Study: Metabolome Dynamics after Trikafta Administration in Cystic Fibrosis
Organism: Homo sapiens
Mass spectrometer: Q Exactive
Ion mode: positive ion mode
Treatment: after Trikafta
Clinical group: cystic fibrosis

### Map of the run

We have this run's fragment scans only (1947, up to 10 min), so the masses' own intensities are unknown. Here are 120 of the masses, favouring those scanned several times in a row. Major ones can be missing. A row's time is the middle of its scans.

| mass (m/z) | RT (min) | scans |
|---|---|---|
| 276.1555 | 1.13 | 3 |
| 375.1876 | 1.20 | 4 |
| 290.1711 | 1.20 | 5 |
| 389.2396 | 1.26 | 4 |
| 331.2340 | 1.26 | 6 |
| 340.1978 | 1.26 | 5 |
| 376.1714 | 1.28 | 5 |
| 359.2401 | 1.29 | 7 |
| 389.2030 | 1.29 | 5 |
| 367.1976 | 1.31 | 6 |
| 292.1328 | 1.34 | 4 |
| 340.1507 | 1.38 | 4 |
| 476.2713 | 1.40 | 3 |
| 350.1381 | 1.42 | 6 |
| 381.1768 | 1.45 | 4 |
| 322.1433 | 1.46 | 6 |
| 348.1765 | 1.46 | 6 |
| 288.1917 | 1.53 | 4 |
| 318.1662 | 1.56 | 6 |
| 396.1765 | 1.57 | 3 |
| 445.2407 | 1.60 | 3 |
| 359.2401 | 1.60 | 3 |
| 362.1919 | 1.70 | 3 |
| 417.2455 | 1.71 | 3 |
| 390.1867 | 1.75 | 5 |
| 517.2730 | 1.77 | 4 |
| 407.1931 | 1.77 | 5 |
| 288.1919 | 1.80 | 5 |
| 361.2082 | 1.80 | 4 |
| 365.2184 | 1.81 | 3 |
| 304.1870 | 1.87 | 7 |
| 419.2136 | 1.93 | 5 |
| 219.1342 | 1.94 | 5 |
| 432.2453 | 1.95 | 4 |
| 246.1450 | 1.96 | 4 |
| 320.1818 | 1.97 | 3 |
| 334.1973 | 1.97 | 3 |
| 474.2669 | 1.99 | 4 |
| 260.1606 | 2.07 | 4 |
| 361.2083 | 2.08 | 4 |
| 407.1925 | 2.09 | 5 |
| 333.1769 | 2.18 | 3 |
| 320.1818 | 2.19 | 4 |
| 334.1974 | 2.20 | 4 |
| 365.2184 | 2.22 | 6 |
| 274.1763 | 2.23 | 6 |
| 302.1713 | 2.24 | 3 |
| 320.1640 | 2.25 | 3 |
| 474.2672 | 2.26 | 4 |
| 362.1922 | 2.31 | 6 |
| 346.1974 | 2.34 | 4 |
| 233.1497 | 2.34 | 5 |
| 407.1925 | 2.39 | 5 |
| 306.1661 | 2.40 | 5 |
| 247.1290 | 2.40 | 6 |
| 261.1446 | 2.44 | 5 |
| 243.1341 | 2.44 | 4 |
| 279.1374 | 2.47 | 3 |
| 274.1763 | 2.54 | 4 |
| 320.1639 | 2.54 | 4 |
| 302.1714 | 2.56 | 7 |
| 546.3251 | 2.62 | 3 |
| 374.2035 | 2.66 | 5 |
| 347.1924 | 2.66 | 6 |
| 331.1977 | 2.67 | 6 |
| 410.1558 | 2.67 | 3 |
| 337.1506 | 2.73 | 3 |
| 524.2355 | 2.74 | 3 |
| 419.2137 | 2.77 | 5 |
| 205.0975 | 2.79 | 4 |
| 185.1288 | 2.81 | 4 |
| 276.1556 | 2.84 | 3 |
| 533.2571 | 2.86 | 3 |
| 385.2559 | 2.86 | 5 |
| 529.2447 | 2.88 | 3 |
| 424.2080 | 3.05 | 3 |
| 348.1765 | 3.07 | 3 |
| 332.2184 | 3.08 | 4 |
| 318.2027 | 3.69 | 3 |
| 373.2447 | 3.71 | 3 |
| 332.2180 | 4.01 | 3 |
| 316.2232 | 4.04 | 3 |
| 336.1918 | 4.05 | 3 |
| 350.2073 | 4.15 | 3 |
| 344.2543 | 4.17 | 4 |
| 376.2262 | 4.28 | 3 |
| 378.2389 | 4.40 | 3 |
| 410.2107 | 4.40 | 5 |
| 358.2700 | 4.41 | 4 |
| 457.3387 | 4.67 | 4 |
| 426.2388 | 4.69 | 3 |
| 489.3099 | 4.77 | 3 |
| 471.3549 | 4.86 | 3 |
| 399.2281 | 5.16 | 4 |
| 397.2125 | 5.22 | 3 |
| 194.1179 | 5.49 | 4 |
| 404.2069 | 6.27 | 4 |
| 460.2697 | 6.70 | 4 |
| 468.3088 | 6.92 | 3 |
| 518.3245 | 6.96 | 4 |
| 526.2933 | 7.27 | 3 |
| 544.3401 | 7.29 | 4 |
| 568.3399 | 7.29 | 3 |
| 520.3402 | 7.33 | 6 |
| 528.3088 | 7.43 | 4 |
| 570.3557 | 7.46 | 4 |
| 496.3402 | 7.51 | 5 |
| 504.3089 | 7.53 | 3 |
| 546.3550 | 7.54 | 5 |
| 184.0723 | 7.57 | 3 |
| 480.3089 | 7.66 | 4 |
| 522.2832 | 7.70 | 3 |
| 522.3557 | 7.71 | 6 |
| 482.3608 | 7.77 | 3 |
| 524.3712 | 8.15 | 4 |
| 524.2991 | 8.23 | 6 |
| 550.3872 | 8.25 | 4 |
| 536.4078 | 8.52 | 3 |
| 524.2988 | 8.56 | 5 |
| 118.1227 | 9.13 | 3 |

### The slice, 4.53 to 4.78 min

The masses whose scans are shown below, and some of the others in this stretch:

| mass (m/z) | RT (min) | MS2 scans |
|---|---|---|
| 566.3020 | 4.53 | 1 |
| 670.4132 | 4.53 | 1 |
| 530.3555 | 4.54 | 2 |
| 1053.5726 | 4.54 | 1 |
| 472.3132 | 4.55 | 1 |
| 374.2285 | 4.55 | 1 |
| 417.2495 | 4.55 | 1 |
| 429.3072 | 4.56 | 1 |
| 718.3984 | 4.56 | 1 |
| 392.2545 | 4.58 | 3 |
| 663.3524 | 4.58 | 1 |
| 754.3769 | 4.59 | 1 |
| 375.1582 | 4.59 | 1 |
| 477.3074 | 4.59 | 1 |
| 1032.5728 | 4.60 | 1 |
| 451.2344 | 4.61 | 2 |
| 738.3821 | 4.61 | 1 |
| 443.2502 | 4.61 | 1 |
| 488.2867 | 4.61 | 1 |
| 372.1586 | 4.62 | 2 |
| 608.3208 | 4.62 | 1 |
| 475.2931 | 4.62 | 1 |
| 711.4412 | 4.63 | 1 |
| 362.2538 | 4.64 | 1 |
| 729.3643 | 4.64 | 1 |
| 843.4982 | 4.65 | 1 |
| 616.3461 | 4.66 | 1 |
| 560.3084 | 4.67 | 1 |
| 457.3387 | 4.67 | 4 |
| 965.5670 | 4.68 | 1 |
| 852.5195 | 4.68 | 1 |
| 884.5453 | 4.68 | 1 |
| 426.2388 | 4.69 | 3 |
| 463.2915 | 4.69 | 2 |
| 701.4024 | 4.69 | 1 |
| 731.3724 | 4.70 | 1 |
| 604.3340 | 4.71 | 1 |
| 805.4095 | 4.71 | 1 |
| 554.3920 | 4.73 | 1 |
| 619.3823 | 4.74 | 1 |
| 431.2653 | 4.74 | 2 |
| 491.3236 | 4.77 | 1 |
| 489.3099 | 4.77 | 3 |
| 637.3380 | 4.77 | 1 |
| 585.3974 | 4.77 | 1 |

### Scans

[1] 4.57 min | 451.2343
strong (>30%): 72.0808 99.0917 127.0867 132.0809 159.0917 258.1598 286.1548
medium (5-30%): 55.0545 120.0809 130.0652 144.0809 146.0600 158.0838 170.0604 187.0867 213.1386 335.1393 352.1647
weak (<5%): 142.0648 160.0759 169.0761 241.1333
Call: [M+H]+ of C25H30N4O4; a weak lead is CC(C)C(N)C(=O)NC(Cc1c[nH]c2ccccc12)C(=O)NC(Cc1ccccc1)C(=O)O or something close to it. Confidence 0.67.
Annotated peaks: 55.0545 = C4H7+; 72.0808 = C4H10N+; 99.0917 = C5H11N2+; 120.0809 = C8H10N+; 127.0867 = C6H11N2O+; 130.0652 = C9H8N+; 132.0809 = C9H10N+; 144.0809 = C10H10N+; 146.0600 = C9H8NO+; 159.0917 = C10H11N2+; 169.0761 = C11H9N2+; 170.0604 = C11H8NO+; 187.0867 = C11H11N2O+; 213.1386 = C14H17N2+; 258.1598 = C15H20N3O+ (loss of C10H11NO3); 286.1548 = C16H20N3O2+ (loss of C9H11NO2); 335.1393 = C20H19N2O3+ (loss of C5H12N2O); 352.1647 = C20H22N3O3+ (loss of C5H9NO)

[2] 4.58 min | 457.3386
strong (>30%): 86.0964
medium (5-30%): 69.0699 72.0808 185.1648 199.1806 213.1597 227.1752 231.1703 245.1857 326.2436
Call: C23H45N4O5+; most likely C23H44N4O5 as [M+H]+. No structure assigned. Confidence 0.99.
Annotated peaks: 69.0699 = C5H9+; 72.0808 = C4H10N+; 86.0964 = C5H12N+; 185.1648 = C10H21N2O+; 199.1806 = C11H23N2O+; 213.1597 = C11H21N2O2+; 227.1752 = C12H23N2O2+; 231.1703 = C11H23N2O3+; 245.1857 = C12H25N2O3+; 326.2436 = C17H32N3O3+ (loss of C6H13NO2)

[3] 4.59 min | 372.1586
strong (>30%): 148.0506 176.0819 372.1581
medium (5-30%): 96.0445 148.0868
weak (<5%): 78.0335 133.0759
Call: C19H22ClN5O, seen as [M+H]+. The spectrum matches Trazodone, O=c1n(CCCN2CCN(c3cccc(Cl)c3)CC2)nc2ccccn12 (MSI level 2).
Annotated peaks: 78.0335 = C5H4N+; 96.0445 = C5H6NO+; 133.0759 = C8H9N2+; 148.0506 = C7H6N3O+ (piece *Cn1nc2ccccn2c1=O); 148.0868 = C8H10N3+; 176.0819 = C9H10N3O+ (piece *CCCn1nc2ccccn2c1=O); 372.1581 = C19H23ClN5O+ (precursor)

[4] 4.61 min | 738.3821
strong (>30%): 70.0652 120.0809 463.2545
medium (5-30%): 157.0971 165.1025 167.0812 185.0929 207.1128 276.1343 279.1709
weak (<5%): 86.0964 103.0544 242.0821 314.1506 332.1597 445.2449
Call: C37H52N7O9+; most likely C37H51N7O9 as [M+H]+. No structure assigned. Confidence 0.94.
Annotated peaks: 70.0652 = C4H8N+; 86.0964 = C5H12N+; 120.0809 = C8H10N+; 157.0971 = C7H13N2O2+; 165.1025 = C9H13N2O+; 167.0812 = C8H11N2O2+; 185.0929 = C8H13N2O3+; 207.1128 = C11H15N2O2+; 276.1343 = C14H18N3O3+; 279.1709 = C15H23N2O3+; 314.1506 = C17H20N3O3+; 463.2545 = C23H35N4O6+

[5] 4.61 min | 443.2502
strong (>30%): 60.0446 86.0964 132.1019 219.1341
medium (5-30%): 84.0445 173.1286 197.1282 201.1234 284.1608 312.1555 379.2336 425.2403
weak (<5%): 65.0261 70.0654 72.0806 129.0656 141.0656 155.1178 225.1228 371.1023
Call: C20H35N4O7+; most likely C20H34N4O7 as [M+H]+. No structure assigned. Confidence 0.98. Class: Polypeptides.
Annotated peaks: 60.0446 = C2H6NO+; 84.0445 = C4H6NO+; 86.0964 = C5H12N+; 132.1019 = C6H14NO2+; 155.1178 = C8H15N2O+; 173.1286 = C8H17N2O2+; 197.1282 = C10H17N2O2+; 201.1234 = C9H17N2O3+; 219.1341 = C9H19N2O4+; 225.1228 = C11H17N2O3+; 284.1608 = C13H22N3O4+ (loss of C7H13NO3); 312.1555 = C14H22N3O5+ (loss of C6H13NO2); 379.2336 = C19H31N4O4+ (loss of CH2O2 + H2O); 425.2403 = C20H33N4O6+ (loss of H2O)

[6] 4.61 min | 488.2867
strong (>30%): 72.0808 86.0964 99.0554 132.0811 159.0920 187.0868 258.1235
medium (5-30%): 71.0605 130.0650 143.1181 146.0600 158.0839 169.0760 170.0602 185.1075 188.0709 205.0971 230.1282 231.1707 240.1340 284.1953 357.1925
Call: C25H38N5O5+; most likely C25H37N5O5 as [M+H]+. No structure assigned. Confidence 0.77.
Annotated peaks: 71.0605 = C3H7N2+; 72.0808 = C4H10N+; 86.0964 = C5H12N+; 99.0554 = C4H7N2O+; 130.0650 = C9H8N+; 132.0811 = C9H10N+; 143.1181 = C7H15N2O+; 146.0600 = C9H8NO+; 159.0920 = C10H11N2+; 169.0760 = C11H9N2+; 170.0602 = C11H8NO+; 185.1075 = C12H13N2+; 187.0868 = C11H11N2O+; 188.0709 = C11H10NO2+; 205.0971 = C11H13N2O2+; 230.1282 = C13H16N3O+; 231.1707 = C11H23N2O3+; 240.1340 = C11H18N3O3+; 258.1235 = C14H16N3O2+; 357.1925 = C19H25N4O3+ (loss of C6H13NO2)

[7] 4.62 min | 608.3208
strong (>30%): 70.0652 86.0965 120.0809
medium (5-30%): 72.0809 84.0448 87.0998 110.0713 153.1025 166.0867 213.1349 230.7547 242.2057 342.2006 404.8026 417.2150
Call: Low-mass fragments fit 166.0867 C9H12NO2+, 153.1025 C8H13N2O+, 120.0809 C8H10N+, 110.0713 C5H8N3+, 86.0965 C5H12N+, 84.0448 C4H6NO+, 72.0809 C4H10N+, 70.0652 C4H8N+. Formula: undetermined. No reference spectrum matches.

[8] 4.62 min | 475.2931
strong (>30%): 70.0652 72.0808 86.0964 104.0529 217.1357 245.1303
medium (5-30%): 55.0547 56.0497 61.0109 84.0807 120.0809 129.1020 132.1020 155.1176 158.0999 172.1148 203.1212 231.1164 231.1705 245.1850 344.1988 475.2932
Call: Low-mass fragments fit 155.1176 C8H15N2O+, 132.1020 C6H14NO2+, 129.1020 C6H13N2O+, 120.0809 C8H10N+, 86.0964 C5H12N+, 84.0807 C5H10N+, 72.0808 C4H10N+, 70.0652 C4H8N+, 56.0497 C3H6N+, 55.0547 C4H7+. Formula: undetermined. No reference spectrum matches.

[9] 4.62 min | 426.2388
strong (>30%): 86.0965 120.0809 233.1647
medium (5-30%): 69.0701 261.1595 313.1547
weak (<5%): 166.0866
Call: C24H32N3O4+; most likely C24H31N3O4 as [M+H]+. No structure assigned. Confidence 0.98.
Candidates for C24H31N3O4 [M+H]+, with the chance of each: Phe-Leu-Phe, CC(C)CC(NC(=O)C(N)Cc1ccccc1)C(=O)NC(Cc1ccccc1)C(=O)O (0.25); Leu-Phe-Phe, CC(C)CC(N)C(=O)NC(Cc1ccccc1)C(=O)NC(Cc1ccccc1)C(=O)O (0.14); Phe-Phe-Leu, CC(C)CC(NC(=O)C(Cc1ccccc1)NC(=O)C(N)Cc1ccccc1)C(=O)O (0.04); Phe-Ile-Phe, CCC(C)C(NC(=O)C(N)Cc1ccccc1)C(=O)NC(Cc1ccccc1)C(=O)O (0.03); something else (0.54)
Annotated peaks: 69.0701 = C5H9+; 86.0965 = C5H12N+; 120.0809 = C8H10N+; 166.0866 = C9H12NO2+; 233.1647 = C14H21N2O+ (loss of C10H11NO3); 261.1595 = C15H21N2O2+ (loss of C9H11NO2); 313.1547 = C18H21N2O3+ (loss of C6H11NO)

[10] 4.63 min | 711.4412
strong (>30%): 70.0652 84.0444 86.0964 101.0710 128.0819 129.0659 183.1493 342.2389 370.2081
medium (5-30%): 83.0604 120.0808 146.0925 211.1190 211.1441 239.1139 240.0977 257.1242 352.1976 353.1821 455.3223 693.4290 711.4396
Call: Ion formula probably C33H59N8O9+. Confidence 0.61.
Annotated peaks: 70.0652 = C4H8N+; 83.0604 = C4H7N2+; 84.0444 = C4H6NO+; 86.0964 = C5H12N+; 101.0710 = C4H9N2O+; 120.0808 = C8H10N+; 128.0819 = C5H10N3O+; 129.0659 = C5H9N2O2+; 146.0925 = C5H12N3O2+; 183.1493 = C10H19N2O+; 211.1190 = C9H15N4O2+; 211.1441 = C11H19N2O2+; 239.1139 = C10H15N4O3+; 240.0977 = C10H14N3O4+; 257.1242 = C10H17N4O4+; 342.2389 = C17H32N3O4+; 353.1821 = C16H25N4O5+; 693.4290 = C33H57N8O8+ (loss of H2O); 711.4396 = C33H59N8O9+ (precursor)

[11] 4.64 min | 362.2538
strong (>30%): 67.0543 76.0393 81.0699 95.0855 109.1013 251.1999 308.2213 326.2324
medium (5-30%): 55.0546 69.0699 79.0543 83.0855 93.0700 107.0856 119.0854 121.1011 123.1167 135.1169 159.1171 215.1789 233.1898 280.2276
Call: C18H36NO6+; most likely C18H35NO6 as [M+H]+. No structure assigned. Confidence 0.98.
Candidates for C18H35NO6 [M+H]+, with the chance of each: O=C(O)CNC(=O)CCCCCCCC(O)C(O)CCCCCCO (in silico) (0.16); something else (0.84)
Annotated peaks: 55.0546 = C4H7+; 67.0543 = C5H7+; 69.0699 = C5H9+; 76.0393 = C2H6NO2+; 79.0543 = C6H7+; 81.0699 = C6H9+; 83.0855 = C6H11+; 93.0700 = C7H9+; 95.0855 = C7H11+; 107.0856 = C8H11+; 109.1013 = C8H13+; 119.0854 = C9H11+; 121.1011 = C9H13+; 123.1167 = C9H15+; 135.1169 = C10H15+; 159.1171 = C12H15+; 215.1789 = C16H23+; 233.1898 = C16H25O+; 251.1999 = C16H27O2+; 280.2276 = C17H30NO2+; 308.2213 = C18H30NO3+ (loss of 3 H2O); 326.2324 = C18H32NO4+ (loss of 2 H2O)

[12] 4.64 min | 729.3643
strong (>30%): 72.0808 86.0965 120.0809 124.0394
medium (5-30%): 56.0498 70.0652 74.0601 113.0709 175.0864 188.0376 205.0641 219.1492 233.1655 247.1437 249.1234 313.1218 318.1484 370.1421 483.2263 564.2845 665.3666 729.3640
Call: Ion formula probably C36H53N6O8S+. Confidence 0.57.
Annotated peaks: 56.0498 = C3H6N+; 70.0652 = C4H8N+; 72.0808 = C4H10N+; 74.0601 = C3H8NO+; 86.0965 = C5H12N+; 113.0709 = C5H9N2O+; 120.0809 = C8H10N+; 124.0394 = C6H6NO2+; 175.0864 = C10H11N2O+; 188.0376 = C7H10NO3S+; 219.1492 = C13H19N2O+; 233.1655 = C14H21N2O+; 247.1437 = C14H19N2O2+; 249.1234 = C13H17N2O3+; 483.2263 = C22H35N4O6S+; 665.3666 = C35H49N6O7+ (loss of CH4OS); 729.3640 = C36H53N6O8S+ (precursor)

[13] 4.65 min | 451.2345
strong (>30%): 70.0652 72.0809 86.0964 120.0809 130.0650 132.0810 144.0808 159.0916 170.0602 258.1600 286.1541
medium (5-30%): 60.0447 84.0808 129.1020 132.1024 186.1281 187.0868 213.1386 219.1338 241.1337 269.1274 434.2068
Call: [M+H]+ of C25H30N4O4; a weak lead is CC(C)C(NC(=O)C(N)Cc1c[nH]c2ccccc12)C(=O)NC(Cc1ccccc1)C(=O)O or something close to it. Confidence 0.64.
Annotated peaks: 60.0447 = C2H6NO+; 70.0652 = C4H8N+; 72.0809 = C4H10N+; 84.0808 = C5H10N+; 86.0964 = C5H12N+; 120.0809 = C8H10N+; 129.1020 = C6H13N2O+; 130.0650 = C9H8N+; 132.0810 = C9H10N+; 132.1024 = C6H14NO2+; 144.0808 = C10H10N+; 159.0916 = C10H11N2+; 170.0602 = C11H8NO+; 186.1281 = C13H16N+; 187.0868 = C11H11N2O+; 213.1386 = C14H17N2+; 219.1338 = C9H19N2O4+; 241.1337 = C15H17N2O+; 258.1600 = C15H20N3O+ (loss of C10H11NO3); 286.1541 = C16H20N3O2+ (loss of C9H11NO2); 434.2068 = C25H28N3O4+ (loss of NH3)

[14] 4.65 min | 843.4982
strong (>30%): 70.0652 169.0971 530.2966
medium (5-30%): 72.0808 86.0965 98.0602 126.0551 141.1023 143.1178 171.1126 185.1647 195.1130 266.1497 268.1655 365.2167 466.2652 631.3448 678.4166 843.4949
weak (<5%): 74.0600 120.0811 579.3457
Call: Ion formula probably C42H67N8O10+. Confidence 0.54.
Annotated peaks: 70.0652 = C4H8N+; 72.0808 = C4H10N+; 74.0600 = C3H8NO+; 86.0965 = C5H12N+; 98.0602 = C5H8NO+; 120.0811 = C8H10N+; 126.0551 = C6H8NO2+; 141.1023 = C7H13N2O+; 143.1178 = C7H15N2O+; 169.0971 = C8H13N2O2+; 171.1126 = C8H15N2O2+; 185.1647 = C10H21N2O+; 195.1130 = C10H15N2O2+; 266.1497 = C13H20N3O3+; 268.1655 = C13H22N3O3+; 365.2167 = C17H33O8+; 631.3448 = C31H47N6O8+; 678.4166 = C33H56N7O8+ (loss of C9H11NO2); 843.4949 = C42H67N8O10+ (precursor)

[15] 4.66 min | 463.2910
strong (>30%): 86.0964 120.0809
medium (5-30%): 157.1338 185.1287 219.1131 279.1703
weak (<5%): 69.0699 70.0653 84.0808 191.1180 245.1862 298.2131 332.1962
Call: C24H39N4O5+; most likely C24H38N4O5 as [M+H]+. No structure assigned. Confidence 0.99.
Annotated peaks: 69.0699 = C5H9+; 86.0964 = C5H12N+; 120.0809 = C8H10N+; 157.1338 = C8H17N2O+; 185.1287 = C9H17N2O2+; 219.1131 = C12H15N2O2+; 279.1703 = C15H23N2O3+ (loss of C9H16N2O2); 298.2131 = C15H28N3O3+ (loss of C9H11NO2)

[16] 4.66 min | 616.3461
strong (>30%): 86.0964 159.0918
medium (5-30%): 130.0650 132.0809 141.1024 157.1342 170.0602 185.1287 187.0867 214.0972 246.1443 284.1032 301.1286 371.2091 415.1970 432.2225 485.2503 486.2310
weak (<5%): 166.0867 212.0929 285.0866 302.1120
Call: C30H46N7O7+; most likely C30H45N7O7 as [M+H]+. No structure assigned. Confidence 0.81.
Candidates for C30H45N7O7 [M+H]+, with the chance of each: CCC(C)C(NC(=O)C(C)N)C(=O)NC(Cc1c[nH]c2ccccc12)C(=O)NC(CC(N)=O)C(=O)NC(CC(C)C)C(=O)O (in silico) (0.10); something else (0.90)
Annotated peaks: 86.0964 = C5H12N+; 130.0650 = C9H8N+; 132.0809 = C9H10N+; 141.1024 = C7H13N2O+; 157.1342 = C8H17N2O+; 159.0918 = C10H11N2+; 166.0867 = C9H12NO2+; 170.0602 = C11H8NO+; 185.1287 = C9H17N2O2+; 187.0867 = C11H11N2O+; 214.0972 = C12H12N3O+; 246.1443 = C10H20N3O4+; 284.1032 = C15H14N3O3+; 415.1970 = C21H27N4O5+; 485.2503 = C24H33N6O5+ (loss of C6H13NO2)

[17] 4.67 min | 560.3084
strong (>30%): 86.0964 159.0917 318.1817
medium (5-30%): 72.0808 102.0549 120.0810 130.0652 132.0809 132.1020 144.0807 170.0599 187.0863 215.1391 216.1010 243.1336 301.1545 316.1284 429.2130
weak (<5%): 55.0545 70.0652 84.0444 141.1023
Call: C28H42N5O7+; most likely C28H41N5O7 as [M+H]+. No structure assigned. Confidence 0.98.
Annotated peaks: 70.0652 = C4H8N+; 72.0808 = C4H10N+; 84.0444 = C4H6NO+; 86.0964 = C5H12N+; 102.0549 = C4H8NO2+; 120.0810 = C8H10N+; 130.0652 = C9H8N+; 132.0809 = C9H10N+; 132.1020 = C6H14NO2+; 144.0807 = C10H10N+; 159.0917 = C10H11N2+; 170.0599 = C11H8NO+; 187.0863 = C11H11N2O+; 215.1391 = C10H19N2O3+; 216.1010 = C13H14NO2+; 243.1336 = C11H19N2O4+; 301.1545 = C17H21N2O3+; 316.1284 = C16H18N3O4+; 318.1817 = C17H24N3O3+; 429.2130 = C22H29N4O5+ (loss of C6H13NO2)

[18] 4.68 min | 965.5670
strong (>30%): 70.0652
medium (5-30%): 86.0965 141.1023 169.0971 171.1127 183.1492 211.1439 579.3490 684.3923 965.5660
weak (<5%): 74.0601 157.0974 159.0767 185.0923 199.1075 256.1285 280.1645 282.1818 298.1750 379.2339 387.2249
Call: Low-mass fragments fit 171.1127 C8H15N2O2+, 169.0971 C8H13N2O2+, 141.1023 C7H13N2O+, 86.0965 C5H12N+, 70.0652 C4H8N+. Formula: undetermined. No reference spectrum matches.

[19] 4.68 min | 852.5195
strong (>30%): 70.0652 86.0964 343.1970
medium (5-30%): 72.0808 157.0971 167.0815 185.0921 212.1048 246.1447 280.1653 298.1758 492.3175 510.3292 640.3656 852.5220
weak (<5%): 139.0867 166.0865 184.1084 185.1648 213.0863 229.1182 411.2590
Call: Low-mass fragments fit 167.0815 C8H11N2O2+, 157.0971 C7H13N2O2+, 86.0964 C5H12N+, 72.0808 C4H10N+, 70.0652 C4H8N+. Formula: undetermined. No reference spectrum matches.

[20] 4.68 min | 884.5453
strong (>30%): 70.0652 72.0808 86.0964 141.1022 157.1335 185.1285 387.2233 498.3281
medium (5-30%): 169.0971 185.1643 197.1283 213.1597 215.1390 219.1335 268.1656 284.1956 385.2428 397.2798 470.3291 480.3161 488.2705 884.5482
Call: Ion formula probably C41H74N9O12+. This ion alone may not settle the call. Confidence 0.52.
Annotated peaks: 70.0652 = C4H8N+; 72.0808 = C4H10N+; 86.0964 = C5H12N+; 141.1022 = C7H13N2O+; 157.1335 = C8H17N2O+; 169.0971 = C8H13N2O2+; 185.1285 = C9H17N2O2+; 185.1643 = C10H21N2O+; 197.1283 = C10H17N2O2+; 213.1597 = C11H21N2O2+; 215.1390 = C10H19N2O3+; 219.1335 = C9H19N2O4+; 268.1656 = C13H22N3O3+; 284.1956 = C12H24N6O2+•; 385.2428 = C17H37O9+; 480.3161 = C23H46NO9+; 884.5482 = C41H74N9O12+ (precursor)

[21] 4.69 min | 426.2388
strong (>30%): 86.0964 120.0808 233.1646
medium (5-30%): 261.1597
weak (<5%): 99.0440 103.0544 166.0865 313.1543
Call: C24H32N3O4+; most likely C24H31N3O4 as [M+H]+. No structure assigned. Confidence 0.99. Class: Polypeptides.
Candidates for C24H31N3O4 [M+H]+, with the chance of each: Phe-Leu-Phe, CC(C)CC(NC(=O)C(N)Cc1ccccc1)C(=O)NC(Cc1ccccc1)C(=O)O (0.25); Leu-Phe-Phe, CC(C)CC(N)C(=O)NC(Cc1ccccc1)C(=O)NC(Cc1ccccc1)C(=O)O (0.14); Phe-Phe-Leu, CC(C)CC(NC(=O)C(Cc1ccccc1)NC(=O)C(N)Cc1ccccc1)C(=O)O (0.04); Phe-Ile-Phe, CCC(C)C(NC(=O)C(N)Cc1ccccc1)C(=O)NC(Cc1ccccc1)C(=O)O (0.03); something else (0.54)
Annotated peaks: 86.0964 = C5H12N+; 99.0440 = C5H7O2+; 120.0808 = C8H10N+; 233.1646 = C14H21N2O+ (loss of C10H11NO3); 261.1597 = C15H21N2O2+ (loss of C9H11NO2)

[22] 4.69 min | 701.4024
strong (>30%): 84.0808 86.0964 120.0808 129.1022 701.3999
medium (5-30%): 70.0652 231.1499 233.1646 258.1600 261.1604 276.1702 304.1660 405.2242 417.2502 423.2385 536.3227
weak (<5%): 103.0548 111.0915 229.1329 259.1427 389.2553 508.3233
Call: C39H53N6O6+; most likely C39H52N6O6 as [M+H]+. No structure assigned. Confidence 0.80.
Candidates for C39H52N6O6 [M+H]+, with the chance of each: CC(C)CC(NC(=O)C(Cc1ccccc1)NC(=O)C(Cc1ccccc1)NC(=O)C(N)Cc1ccccc1)C(=O)NC(CCCCN)C(=O)O (0.15); something else (0.85)
Annotated peaks: 70.0652 = C4H8N+; 84.0808 = C5H10N+; 86.0964 = C5H12N+; 120.0808 = C8H10N+; 129.1022 = C6H13N2O+; 231.1499 = C14H19N2O+; 233.1646 = C14H21N2O+; 258.1600 = C15H20N3O+; 261.1604 = C15H21N2O2+; 276.1702 = C15H22N3O2+; 304.1660 = C16H22N3O3+; 389.2553 = C21H33N4O3+; 405.2242 = C19H29N6O4+; 417.2502 = C22H33N4O4+; 423.2385 = C24H31N4O3+; 536.3227 = C30H42N5O4+ (loss of C9H11NO2); 701.3999 = C39H53N6O6+ (precursor)

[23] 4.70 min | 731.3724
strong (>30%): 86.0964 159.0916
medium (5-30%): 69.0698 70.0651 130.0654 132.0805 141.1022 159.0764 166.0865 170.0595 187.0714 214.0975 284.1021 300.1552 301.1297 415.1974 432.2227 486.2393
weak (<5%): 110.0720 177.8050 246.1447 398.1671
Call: Ion formula probably C34H51N8O10+. Confidence 0.57.
Annotated peaks: 69.0698 = C5H9+; 70.0651 = C4H8N+; 86.0964 = C5H12N+; 110.0720 = C5H8N3+; 130.0654 = C9H8N+; 132.0805 = C9H10N+; 141.1022 = C7H13N2O+; 159.0764 = C6H11N2O3+; 159.0916 = C10H11N2+; 166.0865 = C9H12NO2+; 170.0595 = C11H8NO+; 187.0714 = C7H11N2O4+; 214.0975 = C12H12N3O+; 246.1447 = C10H20N3O4+; 284.1021 = C15H14N3O3+; 300.1552 = C13H22N3O5+; 301.1297 = C15H17N4O3+; 398.1671 = C16H24N5O7+; 432.2227 = C20H34NO9+

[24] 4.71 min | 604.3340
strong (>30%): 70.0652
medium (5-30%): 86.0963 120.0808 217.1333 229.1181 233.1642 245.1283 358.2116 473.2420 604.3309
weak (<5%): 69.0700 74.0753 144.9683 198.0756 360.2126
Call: [M+H]+ of C30H45N5O8; a weak lead is CC(C)CC(N)C(=O)N1CCCC1C(=O)NC(CC(=O)O)C(=O)NC(CC(C)C)C(=O)NC(Cc1ccccc1)C(=O)O or something close to it. Confidence 0.53. Class: Polypeptides.
Annotated peaks: 70.0652 = C4H8N+; 86.0963 = C5H12N+; 120.0808 = C8H10N+; 217.1333 = C13H17N2O+; 229.1181 = C10H17N2O4+; 233.1642 = C14H21N2O+; 245.1283 = C14H17N2O2+; 358.2116 = C20H28N3O3+; 360.2126 = C16H30N3O6+; 604.3309 = C30H46N5O8+ (precursor)

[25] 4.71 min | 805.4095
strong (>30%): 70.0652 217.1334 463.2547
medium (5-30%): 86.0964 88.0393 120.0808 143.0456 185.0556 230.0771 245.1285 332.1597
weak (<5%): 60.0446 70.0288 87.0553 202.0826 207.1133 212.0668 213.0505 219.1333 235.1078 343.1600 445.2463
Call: Ion formula probably C37H57N8O12+. Confidence 0.58.
Annotated peaks: 70.0652 = C4H8N+; 86.0964 = C5H12N+; 88.0393 = C3H6NO2+; 120.0808 = C8H10N+; 143.0456 = C5H7N2O3+; 185.0556 = C7H9N2O4+; 213.0505 = C8H9N2O5+; 217.1334 = C13H17N2O+; 219.1333 = C9H19N2O4+; 230.0771 = C8H12N3O5+; 245.1285 = C14H17N2O2+; 332.1597 = C17H22N3O4+

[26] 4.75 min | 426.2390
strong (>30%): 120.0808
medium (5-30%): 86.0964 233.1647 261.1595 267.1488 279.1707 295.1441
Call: C24H32N3O4+; most likely C24H31N3O4 as [M+H]+. No structure assigned. Confidence 1.00. Class: Polypeptides.
Candidates for C24H31N3O4 [M+H]+, with the chance of each: Phe-Leu-Phe, CC(C)CC(NC(=O)C(N)Cc1ccccc1)C(=O)NC(Cc1ccccc1)C(=O)O (0.25); Leu-Phe-Phe, CC(C)CC(N)C(=O)NC(Cc1ccccc1)C(=O)NC(Cc1ccccc1)C(=O)O (0.14); Phe-Phe-Leu, CC(C)CC(NC(=O)C(Cc1ccccc1)NC(=O)C(N)Cc1ccccc1)C(=O)O (0.04); Phe-Ile-Phe, CCC(C)C(NC(=O)C(N)Cc1ccccc1)C(=O)NC(Cc1ccccc1)C(=O)O (0.03); something else (0.54)
Annotated peaks: 86.0964 = C5H12N+; 120.0808 = C8H10N+; 233.1647 = C14H21N2O+ (loss of C10H11NO3); 261.1595 = C15H21N2O2+ (loss of C9H11NO2); 267.1488 = C17H19N2O+ (loss of C7H13NO3); 279.1707 = C15H23N2O3+ (loss of C9H9NO); 295.1441 = C18H19N2O2+ (loss of C6H13NO2)

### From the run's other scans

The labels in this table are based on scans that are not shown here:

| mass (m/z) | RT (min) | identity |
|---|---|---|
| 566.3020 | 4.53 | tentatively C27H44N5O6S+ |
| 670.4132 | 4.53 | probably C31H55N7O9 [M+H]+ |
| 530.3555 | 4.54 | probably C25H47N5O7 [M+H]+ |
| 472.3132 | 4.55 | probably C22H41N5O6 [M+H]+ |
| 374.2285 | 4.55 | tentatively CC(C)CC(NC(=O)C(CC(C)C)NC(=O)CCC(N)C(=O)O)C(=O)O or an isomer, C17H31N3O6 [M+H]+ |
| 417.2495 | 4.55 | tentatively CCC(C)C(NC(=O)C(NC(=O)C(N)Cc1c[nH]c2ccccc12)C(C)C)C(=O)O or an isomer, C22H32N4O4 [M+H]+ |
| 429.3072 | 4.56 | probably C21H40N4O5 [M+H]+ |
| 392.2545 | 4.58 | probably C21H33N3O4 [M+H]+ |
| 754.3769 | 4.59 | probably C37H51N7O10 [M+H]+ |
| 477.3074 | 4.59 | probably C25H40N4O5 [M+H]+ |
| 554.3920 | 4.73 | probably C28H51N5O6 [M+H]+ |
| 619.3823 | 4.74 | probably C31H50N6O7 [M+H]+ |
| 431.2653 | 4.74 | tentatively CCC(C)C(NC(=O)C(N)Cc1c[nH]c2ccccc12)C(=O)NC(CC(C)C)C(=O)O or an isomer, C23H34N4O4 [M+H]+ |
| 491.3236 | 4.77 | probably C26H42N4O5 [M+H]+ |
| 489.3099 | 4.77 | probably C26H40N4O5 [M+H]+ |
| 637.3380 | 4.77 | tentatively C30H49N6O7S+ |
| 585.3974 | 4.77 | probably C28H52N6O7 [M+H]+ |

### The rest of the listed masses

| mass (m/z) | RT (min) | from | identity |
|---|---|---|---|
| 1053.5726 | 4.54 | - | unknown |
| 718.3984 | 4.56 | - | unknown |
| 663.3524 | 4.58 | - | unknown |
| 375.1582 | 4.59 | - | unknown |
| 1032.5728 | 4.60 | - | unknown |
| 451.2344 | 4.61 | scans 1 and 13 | tentatively CC(C)C(N)C(=O)NC(Cc1c[nH]c2ccccc12)C(=O)NC(Cc1ccccc1)C(=O)O or an isomer, C25H30N4O4 [M+H]+ |
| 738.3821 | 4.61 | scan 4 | probably C37H51N7O9 [M+H]+ |
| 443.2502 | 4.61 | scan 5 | probably C20H34N4O7 [M+H]+ |
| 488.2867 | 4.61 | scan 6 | probably C25H37N5O5 [M+H]+ |
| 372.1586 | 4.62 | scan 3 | putatively Trazodone, C19H22ClN5O [M+H]+ |
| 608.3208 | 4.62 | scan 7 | unknown |
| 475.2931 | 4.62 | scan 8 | unknown |
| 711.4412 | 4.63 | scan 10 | tentatively C33H59N8O9+ |
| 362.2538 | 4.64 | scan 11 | probably C18H35NO6 [M+H]+ |
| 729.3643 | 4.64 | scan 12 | tentatively C36H53N6O8S+ |
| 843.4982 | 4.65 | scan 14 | tentatively C42H67N8O10+ |
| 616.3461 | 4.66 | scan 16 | probably C30H45N7O7 [M+H]+ |
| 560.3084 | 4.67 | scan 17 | probably C28H41N5O7 [M+H]+ |
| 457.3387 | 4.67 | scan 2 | probably C23H44N4O5 [M+H]+ |
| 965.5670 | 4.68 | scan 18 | unknown |
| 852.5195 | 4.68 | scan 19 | unknown |
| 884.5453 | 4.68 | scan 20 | tentatively C41H74N9O12+ |
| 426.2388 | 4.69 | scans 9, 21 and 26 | probably C24H31N3O4 [M+H]+ |
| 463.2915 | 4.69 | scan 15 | probably C24H38N4O5 [M+H]+ |
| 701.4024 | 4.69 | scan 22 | probably C39H52N6O6 [M+H]+ |
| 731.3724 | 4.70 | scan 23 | tentatively C34H51N8O10+ |
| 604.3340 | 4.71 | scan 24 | tentatively CC(C)CC(N)C(=O)N1CCCC1C(=O)NC(CC(=O)O)C(=O)NC(CC(C)C)C(=O)NC(Cc1ccccc1)C(=O)O or an isomer, C30H45N5O8 [M+H]+ |
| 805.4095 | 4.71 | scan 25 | tentatively C37H57N8O12+ |